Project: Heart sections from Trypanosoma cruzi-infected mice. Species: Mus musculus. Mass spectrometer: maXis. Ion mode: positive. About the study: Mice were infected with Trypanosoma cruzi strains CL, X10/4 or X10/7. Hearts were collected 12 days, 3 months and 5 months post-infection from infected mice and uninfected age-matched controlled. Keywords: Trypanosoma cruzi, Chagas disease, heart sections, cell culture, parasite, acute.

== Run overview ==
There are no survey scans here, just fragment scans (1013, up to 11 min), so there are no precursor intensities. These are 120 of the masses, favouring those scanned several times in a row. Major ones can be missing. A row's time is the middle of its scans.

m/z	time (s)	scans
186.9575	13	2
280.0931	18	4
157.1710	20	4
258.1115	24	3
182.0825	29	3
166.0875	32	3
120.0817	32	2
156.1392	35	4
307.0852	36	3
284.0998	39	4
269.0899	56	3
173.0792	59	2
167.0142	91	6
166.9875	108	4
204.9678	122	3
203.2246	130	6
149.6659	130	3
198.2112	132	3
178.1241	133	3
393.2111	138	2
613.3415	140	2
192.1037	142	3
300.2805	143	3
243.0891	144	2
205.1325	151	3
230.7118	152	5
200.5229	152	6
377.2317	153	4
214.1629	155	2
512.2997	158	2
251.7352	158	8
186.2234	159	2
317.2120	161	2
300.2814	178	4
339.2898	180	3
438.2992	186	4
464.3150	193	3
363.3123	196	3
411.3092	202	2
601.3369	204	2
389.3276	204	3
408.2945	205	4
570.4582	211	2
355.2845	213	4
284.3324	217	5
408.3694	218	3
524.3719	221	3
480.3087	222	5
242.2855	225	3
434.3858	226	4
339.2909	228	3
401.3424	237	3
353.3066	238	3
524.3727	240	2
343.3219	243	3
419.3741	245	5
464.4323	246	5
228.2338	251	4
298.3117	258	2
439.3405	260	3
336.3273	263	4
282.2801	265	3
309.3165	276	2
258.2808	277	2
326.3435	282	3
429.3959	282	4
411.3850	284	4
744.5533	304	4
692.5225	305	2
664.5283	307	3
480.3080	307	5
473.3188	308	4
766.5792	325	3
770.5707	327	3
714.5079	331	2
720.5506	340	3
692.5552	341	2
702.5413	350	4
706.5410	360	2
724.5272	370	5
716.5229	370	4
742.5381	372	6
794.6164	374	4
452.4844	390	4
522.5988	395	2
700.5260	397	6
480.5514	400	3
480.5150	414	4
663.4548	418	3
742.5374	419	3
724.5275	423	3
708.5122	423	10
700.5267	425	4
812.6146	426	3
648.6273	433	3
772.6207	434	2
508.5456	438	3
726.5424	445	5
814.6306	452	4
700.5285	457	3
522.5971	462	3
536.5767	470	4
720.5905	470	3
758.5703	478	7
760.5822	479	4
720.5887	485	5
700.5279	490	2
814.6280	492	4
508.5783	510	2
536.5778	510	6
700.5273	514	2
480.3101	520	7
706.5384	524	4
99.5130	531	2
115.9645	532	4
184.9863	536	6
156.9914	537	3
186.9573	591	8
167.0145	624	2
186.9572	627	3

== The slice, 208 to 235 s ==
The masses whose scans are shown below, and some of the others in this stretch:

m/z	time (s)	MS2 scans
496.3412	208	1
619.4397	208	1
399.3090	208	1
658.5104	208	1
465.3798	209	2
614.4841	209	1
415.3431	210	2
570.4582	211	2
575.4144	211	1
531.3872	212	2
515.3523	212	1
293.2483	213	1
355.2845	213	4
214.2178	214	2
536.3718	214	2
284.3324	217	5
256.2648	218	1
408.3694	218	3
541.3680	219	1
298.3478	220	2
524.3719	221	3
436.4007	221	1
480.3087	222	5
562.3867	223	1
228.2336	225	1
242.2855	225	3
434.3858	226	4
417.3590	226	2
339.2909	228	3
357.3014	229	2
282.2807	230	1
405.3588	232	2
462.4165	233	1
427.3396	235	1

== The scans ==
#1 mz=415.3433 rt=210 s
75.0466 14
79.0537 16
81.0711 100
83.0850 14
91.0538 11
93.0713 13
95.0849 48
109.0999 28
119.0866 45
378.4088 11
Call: Tentative formulas, best first: C24H47O5+, score 0.74. Top candidate: [M+H]+ of C24H46O5. Under C24H47O5+: fragment formulas: 119.0866 C9H11+, 109.0999 C8H13+, 95.0849 C7H11+, 93.0713 C7H9+, 91.0538 C7H7+, 83.0850 C6H11+, 81.0711 C6H9+, 79.0537 C6H7+.

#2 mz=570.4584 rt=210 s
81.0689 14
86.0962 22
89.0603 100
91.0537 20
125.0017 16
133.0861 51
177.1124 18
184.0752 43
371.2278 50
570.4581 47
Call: Small ions: 89.0603 C4H9O2+, 86.0962 C5H12N+.

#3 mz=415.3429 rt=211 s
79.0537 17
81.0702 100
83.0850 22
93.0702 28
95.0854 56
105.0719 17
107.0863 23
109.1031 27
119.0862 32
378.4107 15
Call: Tentative formulas, best first: C24H47O5+, score 0.73; C25H43N4O+, score 0.14. Top candidate: [M+H]+ of C24H46O5. Under C24H47O5+: peaks explained: 119.0862 C9H11+, 109.1031 C8H13+, 107.0863 C8H11+, 105.0719 C8H9+, 95.0854 C7H11+, 93.0702 C7H9+, 83.0850 C6H11+, 81.0702 C6H9+, 79.0537 C6H7+.

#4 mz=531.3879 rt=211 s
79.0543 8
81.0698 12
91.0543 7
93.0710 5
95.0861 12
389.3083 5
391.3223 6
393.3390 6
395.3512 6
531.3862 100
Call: Small ions: 93.0710 C7H9+.

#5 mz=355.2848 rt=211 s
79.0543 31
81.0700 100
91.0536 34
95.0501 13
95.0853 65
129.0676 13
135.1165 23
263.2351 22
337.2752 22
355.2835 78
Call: A weak lead: MG 18:2, C21H38O4, [M+H]+.
Fragment ions:
  79.0543: C6H7+
  81.0700: C6H9+
  91.0536: C7H7+
  95.0501: C6H7O+
  95.0853: C7H11+
  135.1165: C10H15+
  263.2351: C18H31O+ loss of C3H8O3
  337.2752: C21H37O3+ loss of H2O
  355.2835: C21H39O4+ (precursor)

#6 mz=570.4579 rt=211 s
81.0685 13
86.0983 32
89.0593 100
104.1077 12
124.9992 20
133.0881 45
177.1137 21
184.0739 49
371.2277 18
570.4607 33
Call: Small ions: 104.1077 C5H14NO+, 89.0593 C4H9O2+, 86.0983 C5H12N+.

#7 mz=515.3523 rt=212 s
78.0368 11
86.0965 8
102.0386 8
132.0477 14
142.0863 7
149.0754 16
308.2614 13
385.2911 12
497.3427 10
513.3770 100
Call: Neutral losses: H2O to 497.3427. Small ions: 86.0965 C5H12N+.

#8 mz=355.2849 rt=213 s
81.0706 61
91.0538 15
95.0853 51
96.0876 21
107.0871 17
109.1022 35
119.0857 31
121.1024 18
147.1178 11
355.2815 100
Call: Likely formula C21H38O4 ([M+H]+, ion C21H39O4+).
Fragment ions:
  81.0706: C6H9+
  91.0538: C7H7+
  95.0853: C7H11+
  107.0871: C8H11+
  109.1022: C8H13+
  119.0857: C9H11+
  121.1024: C9H13+
  147.1178: C11H15+
  355.2815: C21H39O4+ (precursor)

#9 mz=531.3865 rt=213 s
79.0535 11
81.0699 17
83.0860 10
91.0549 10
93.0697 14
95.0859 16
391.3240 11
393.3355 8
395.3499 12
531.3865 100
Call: Small ions: 83.0860 C6H11+.

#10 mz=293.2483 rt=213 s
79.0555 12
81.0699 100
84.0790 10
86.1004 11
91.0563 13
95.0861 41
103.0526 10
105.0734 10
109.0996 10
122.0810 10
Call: Tentative composition C19H33O2+.
Fragment ions:
  79.0555: C6H7+
  81.0699: C6H9+
  91.0563: C7H7+
  95.0861: C7H11+
  103.0526: C8H7+
  109.0996: C8H13+

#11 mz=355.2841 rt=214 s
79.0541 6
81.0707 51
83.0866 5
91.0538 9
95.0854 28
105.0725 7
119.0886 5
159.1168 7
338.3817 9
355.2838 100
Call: Tentative composition C21H39O4+.
Fragment ions:
  79.0541: C6H7+
  81.0707: C6H9+
  83.0866: C6H11+
  91.0538: C7H7+
  95.0854: C7H11+
  159.1168: C12H15+
  355.2838: C21H39O4+ (precursor)

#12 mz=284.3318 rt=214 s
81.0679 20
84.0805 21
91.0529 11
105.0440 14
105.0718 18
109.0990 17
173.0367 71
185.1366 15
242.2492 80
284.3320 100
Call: Small ions: 84.0805 C5H10N+.

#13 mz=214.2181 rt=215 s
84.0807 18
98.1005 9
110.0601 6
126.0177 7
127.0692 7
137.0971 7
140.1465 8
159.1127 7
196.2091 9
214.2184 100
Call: Neutral losses: H2O to 196.2091. Small ions: 84.0807 C5H10N+.

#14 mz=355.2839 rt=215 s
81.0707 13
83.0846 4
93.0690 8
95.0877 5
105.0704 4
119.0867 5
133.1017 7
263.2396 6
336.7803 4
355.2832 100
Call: Tentative composition C21H39O4+.
Fragment ions:
  81.0707: C6H9+
  83.0846: C6H11+
  93.0690: C7H9+
  105.0704: C8H9+
  119.0867: C9H11+
  133.1017: C10H13+
  263.2396: C18H31O+ loss of C3H8O3

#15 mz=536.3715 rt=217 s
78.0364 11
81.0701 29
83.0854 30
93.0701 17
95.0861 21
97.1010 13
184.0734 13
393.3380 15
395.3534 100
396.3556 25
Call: Ion formula C27H55NO7P+; adduct and structure open. Likely class: Glycerophospholipids.
Fragment ions:
  81.0701: C6H9+
  83.0854: C6H11+
  93.0701: C7H9+
  95.0861: C7H11+
  97.1010: C7H13+
  393.3380: C25H45O3+
  395.3534: C25H47O3+

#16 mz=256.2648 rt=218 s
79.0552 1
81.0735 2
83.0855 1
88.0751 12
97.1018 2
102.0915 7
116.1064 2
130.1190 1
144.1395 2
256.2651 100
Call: Ion formula C16H34NO+; adduct and structure open. Likely class: Fatty Acyls. May be an in-source fragment.
Fragment ions:
  79.0552: C6H7+
  83.0855: C6H11+
  88.0751: C4H10NO+
  97.1018: C7H13+
  102.0915: C5H12NO+
  116.1064: C6H14NO+
  144.1395: C8H18NO+
  256.2651: C16H34NO+ (precursor)

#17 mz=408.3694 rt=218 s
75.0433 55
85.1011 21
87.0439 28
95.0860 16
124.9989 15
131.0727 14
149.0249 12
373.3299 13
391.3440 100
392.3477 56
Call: Tentative composition C22H50NO5+. This ion alone may not settle the call.
Fragment ions:
  75.0433: C3H7O2+
  85.1011: C6H13+
  87.0439: C4H7O2+
  95.0860: C7H11+
  373.3299: C22H45O4+ loss of H2O + NH3
  391.3440: C22H47O5+ loss of NH3

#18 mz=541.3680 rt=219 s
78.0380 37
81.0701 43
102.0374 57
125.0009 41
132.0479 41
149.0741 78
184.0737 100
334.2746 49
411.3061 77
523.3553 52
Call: Neutral losses: H2O to 523.3553. Tentative formulas, best first: C29H53N2O5S+, score 0.52. Top candidate: [M+H]+ of C29H52N2O5S. Under C29H53N2O5S+: assigned product ions: 523.3553 C29H51N2O4S+, 149.0741 C5H13N2OS+, 132.0479 C5H10NOS+, 102.0374 C4H8NS+, 81.0701 C6H9+, 78.0380 C2H8NS+.

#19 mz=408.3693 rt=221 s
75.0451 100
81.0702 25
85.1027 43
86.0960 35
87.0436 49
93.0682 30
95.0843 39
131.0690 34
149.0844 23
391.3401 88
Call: Neutral losses: NH3 to 391.3401. Small ions: 87.0436 C4H7O2+, 86.0960 C5H12N+, 85.1027 C6H13+, 75.0451 C3H7O2+.

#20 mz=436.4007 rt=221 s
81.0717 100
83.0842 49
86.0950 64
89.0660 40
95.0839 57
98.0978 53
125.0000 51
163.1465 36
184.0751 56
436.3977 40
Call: Small ions: 98.0978 C6H12N+, 86.0950 C5H12N+, 83.0842 C6H11+, 81.0717 C6H9+.

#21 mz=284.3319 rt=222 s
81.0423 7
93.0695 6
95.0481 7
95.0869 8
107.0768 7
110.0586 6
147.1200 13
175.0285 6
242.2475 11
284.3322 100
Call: Unknown.

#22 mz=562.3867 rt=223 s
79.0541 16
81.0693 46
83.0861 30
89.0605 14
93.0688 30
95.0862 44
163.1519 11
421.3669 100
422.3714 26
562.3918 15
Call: Ion formula C29H57NO7P+; adduct and structure open. Likely class: Glycerophospholipids. This scan alone may not settle the call.
Fragment ions:
  79.0541: C6H7+
  81.0693: C6H9+
  83.0861: C6H11+
  93.0688: C7H9+
  95.0862: C7H11+
  421.3669: C27H49O3+
  562.3918: C29H57NO7P+ (precursor)

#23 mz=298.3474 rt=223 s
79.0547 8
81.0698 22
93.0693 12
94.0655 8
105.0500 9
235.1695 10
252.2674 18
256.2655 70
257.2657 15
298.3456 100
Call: Tentative composition C20H44N+. This scan alone may not settle the call.

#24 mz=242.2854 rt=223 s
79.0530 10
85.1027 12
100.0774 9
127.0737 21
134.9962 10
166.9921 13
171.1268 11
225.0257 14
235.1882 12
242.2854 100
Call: Tentative composition C16H36N+. This scan alone may not settle the call.

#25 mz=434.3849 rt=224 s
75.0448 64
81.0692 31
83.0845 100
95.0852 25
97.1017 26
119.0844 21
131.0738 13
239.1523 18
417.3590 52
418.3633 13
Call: Tentative composition C24H52NO5+. This ion alone may not settle the call.
Fragment ions:
  75.0448: C3H7O2+
  81.0692: C6H9+
  83.0845: C6H11+
  95.0852: C7H11+
  97.1017: C7H13+
  119.0844: C9H11+
  417.3590: C24H49O5+ loss of NH3

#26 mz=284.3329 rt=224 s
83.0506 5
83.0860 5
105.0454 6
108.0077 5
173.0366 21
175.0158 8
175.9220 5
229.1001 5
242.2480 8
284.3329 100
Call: Small ions: 83.0860 C6H11+.

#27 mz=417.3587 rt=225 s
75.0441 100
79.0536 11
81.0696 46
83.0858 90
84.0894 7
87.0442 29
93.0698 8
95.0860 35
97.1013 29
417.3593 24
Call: Tentatively CCCCCCCCC=CCCCCCCCCOCC(O)COCC(O)CO or a related isomer (C24H48O5, [M+H]+). Likely class: Glycerolipids.
Fragment ions:
  75.0441: C3H7O2+
  79.0536: C6H7+
  81.0696: C6H9+
  83.0858: C6H11+
  87.0442: C4H7O2+
  93.0698: C7H9+
  95.0860: C7H11+
  97.1013: C7H13+
  417.3593: C24H49O5+ (precursor)

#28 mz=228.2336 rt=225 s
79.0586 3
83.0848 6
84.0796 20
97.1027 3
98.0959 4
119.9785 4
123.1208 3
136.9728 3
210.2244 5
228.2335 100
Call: Tentative composition C14H30NO+.
Chance of each structure for C14H29NO [M+H]+:
  Tetradecanamide, CCCCCCCCCCCCCC(N)=O 0.13
  not listed 0.87
Fragment ions:
  83.0848: C6H11+
  84.0796: C5H10N+
  97.1027: C7H13+
  98.0959: C6H12N+
  210.2244: C14H28N+ loss of H2O
  228.2335: C14H30NO+ (precursor)

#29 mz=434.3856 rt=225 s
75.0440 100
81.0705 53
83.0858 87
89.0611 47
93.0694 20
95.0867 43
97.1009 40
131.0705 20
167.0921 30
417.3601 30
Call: Elutes with scan 27, and the two masses fit one molecule, C24H48O5, as [M+H]+ there and [M+NH4]+ here. So this ion is probably C24H52NO5+.
Fragment ions:
  75.0440: C3H7O2+
  81.0705: C6H9+
  83.0858: C6H11+
  93.0694: C7H9+
  95.0867: C7H11+
  97.1009: C7H13+
  131.0705: C6H11O3+
  167.0921: C6H15O5+
  417.3601: C24H49O5+ loss of NH3

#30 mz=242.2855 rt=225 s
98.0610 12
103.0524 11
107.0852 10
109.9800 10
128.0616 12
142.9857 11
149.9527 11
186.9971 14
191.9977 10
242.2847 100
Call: Tentative composition C16H36N+. This scan alone may not settle the call.

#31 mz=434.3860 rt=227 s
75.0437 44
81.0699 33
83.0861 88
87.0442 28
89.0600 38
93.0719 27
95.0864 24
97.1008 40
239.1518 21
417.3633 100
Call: Appears at about the same time as scan 27, and the two masses fit one molecule, C24H48O5, as [M+H]+ there and [M+NH4]+ here. That would make the ion C24H52NO5+.
Fragment ions:
  75.0437: C3H7O2+
  81.0699: C6H9+
  83.0861: C6H11+
  87.0442: C4H7O2+
  93.0719: C7H9+
  95.0864: C7H11+
  97.1008: C7H13+

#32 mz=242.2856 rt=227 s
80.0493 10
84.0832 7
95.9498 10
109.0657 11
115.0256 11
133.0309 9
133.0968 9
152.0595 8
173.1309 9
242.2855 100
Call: Tentative composition C16H36N+. This scan alone may not settle the call.

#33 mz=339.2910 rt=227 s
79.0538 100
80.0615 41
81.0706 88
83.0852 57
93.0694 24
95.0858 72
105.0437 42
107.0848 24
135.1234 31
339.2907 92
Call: Small ions: 83.0852 C6H11+, 81.0706 C6H9+.

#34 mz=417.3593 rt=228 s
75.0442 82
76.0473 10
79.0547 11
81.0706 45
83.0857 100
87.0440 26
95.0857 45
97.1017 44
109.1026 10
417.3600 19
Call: Tentatively CCCCCCCCC=CCCCCCCCCOCC(O)COCC(O)CO or a related isomer (C24H48O5, [M+H]+). Likely class: Glycerolipids.
Fragment ions:
  75.0442: C3H7O2+
  79.0547: C6H7+
  81.0706: C6H9+
  83.0857: C6H11+
  87.0440: C4H7O2+
  95.0857: C7H11+
  97.1017: C7H13+
  109.1026: C8H13+
  417.3600: C24H49O5+ (precursor)

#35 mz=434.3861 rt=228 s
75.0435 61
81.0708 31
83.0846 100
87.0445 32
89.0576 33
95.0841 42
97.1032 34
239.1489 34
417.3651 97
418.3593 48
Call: Comes out with scan 27, and together they fit one molecule, C24H48O5, as [M+H]+ there and [M+NH4]+ here. That would make the ion C24H52NO5+.
Fragment ions:
  75.0435: C3H7O2+
  81.0708: C6H9+
  83.0846: C6H11+
  87.0445: C4H7O2+
  95.0841: C7H11+
  97.1032: C7H13+

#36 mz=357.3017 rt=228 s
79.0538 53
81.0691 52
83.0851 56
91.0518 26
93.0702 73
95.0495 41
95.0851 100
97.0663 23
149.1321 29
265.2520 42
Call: A weak lead: MG 18:1, C21H40O4, [M+H]+.
Fragment ions:
  79.0538: C6H7+
  81.0691: C6H9+
  83.0851: C6H11+
  93.0702: C7H9+
  95.0495: C6H7O+
  95.0851: C7H11+
  97.0663: C6H9O+
  149.1321: C11H17+
  265.2520: C18H33O+ loss of C3H8O3

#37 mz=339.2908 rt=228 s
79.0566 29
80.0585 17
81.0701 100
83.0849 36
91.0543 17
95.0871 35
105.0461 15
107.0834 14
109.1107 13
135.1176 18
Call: Elutes with scan 36, and together they fit one molecule, C21H40O4, as [M+H]+ there and [M+H-H2O]+ here. So this ion is probably C21H39O3+.
Fragment ions:
  81.0701: C6H9+
  83.0849: C6H11+
  91.0543: C7H7+
  95.0871: C7H11+
  135.1176: C10H15+

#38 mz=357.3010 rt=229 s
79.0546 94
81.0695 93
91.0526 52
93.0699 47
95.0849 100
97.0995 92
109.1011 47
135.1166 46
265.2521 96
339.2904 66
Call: Neutral losses: H2O to 339.2904. Small ions: 97.0995 C7H13+. Tentative formulas, best first: C22H37N4+, score 0.12.

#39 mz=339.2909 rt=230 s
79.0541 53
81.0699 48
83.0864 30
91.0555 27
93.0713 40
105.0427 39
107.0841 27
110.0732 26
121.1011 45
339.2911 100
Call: Appears at about the same time as scan 36, and together they fit one molecule, C21H40O4, as [M+H]+ there and [M+H-H2O]+ here. Without that clue: Small ions: 93.0713 C7H9+, 83.0864 C6H11+.

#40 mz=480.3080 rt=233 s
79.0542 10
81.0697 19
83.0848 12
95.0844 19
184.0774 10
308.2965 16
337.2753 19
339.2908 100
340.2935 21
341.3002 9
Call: Ion formula C23H47NO7P+; adduct and structure open. Likely class: Glycerophospholipids.
Fragment ions:
  79.0542: C6H7+
  81.0697: C6H9+
  83.0848: C6H11+
  95.0844: C7H11+
  308.2965: C20H38NO+
  337.2753: C21H37O3+
  339.2908: C21H39O3+

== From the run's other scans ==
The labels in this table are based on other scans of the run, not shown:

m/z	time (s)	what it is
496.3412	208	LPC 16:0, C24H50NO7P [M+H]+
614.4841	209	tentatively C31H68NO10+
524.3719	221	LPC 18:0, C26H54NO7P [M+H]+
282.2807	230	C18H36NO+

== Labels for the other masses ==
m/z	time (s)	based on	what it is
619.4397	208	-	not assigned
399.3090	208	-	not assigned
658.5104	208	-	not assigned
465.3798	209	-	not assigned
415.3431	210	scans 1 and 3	not assigned
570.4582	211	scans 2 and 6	not assigned
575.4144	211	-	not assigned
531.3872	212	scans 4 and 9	not assigned
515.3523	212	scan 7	not assigned
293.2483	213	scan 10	tentatively C19H33O2+
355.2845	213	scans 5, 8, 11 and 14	tentatively MG 18:2, C21H38O4 [M+H]+
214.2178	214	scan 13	not assigned
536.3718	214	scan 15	C27H55NO7P+
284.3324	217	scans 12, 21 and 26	not assigned
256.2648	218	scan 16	C16H34NO+
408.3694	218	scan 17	tentatively C22H50NO5+
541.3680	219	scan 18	not assigned
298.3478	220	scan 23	tentatively C20H44N+
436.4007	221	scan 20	not assigned
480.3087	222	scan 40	C23H47NO7P+
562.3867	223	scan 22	probably C29H57NO7P+
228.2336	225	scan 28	tentatively C14H30NO+
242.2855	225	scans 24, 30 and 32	tentatively C16H36N+
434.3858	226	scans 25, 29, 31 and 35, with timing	probably [M+NH4]+ of the molecule that gives 417.3590 (tentatively CCCCCCCCC=CCCCCCCCCOCC(O)COCC(O)CO or an isomer), usually a lab contaminant
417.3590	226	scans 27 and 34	tentatively CCCCCCCCC=CCCCCCCCCOCC(O)COCC(O)CO or an isomer, C24H48O5 [M+H]+, usually a lab contaminant
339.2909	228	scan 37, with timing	probably [M+H-H2O]+ of the molecule that gives 357.3014 (tentatively MG 18:1)
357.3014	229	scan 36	tentatively MG 18:1, C21H40O4 [M+H]+
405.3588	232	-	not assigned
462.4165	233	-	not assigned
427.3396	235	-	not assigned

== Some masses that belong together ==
- At 226 s, 2 masses probably come from one molecule, tentatively CCCCCCCCC=CCCCCCCCCOCC(O)COCC(O)CO or an isomer (C24H48O5), usually a lab contaminant: 417.3590 [M+H]+ and 434.3858 [M+NH4]+.
- At 229 s, 2 masses probably come from one molecule, tentatively MG 18:1 (C21H40O4): 357.3014 [M+H]+ and 339.2909 [M+H-H2O]+.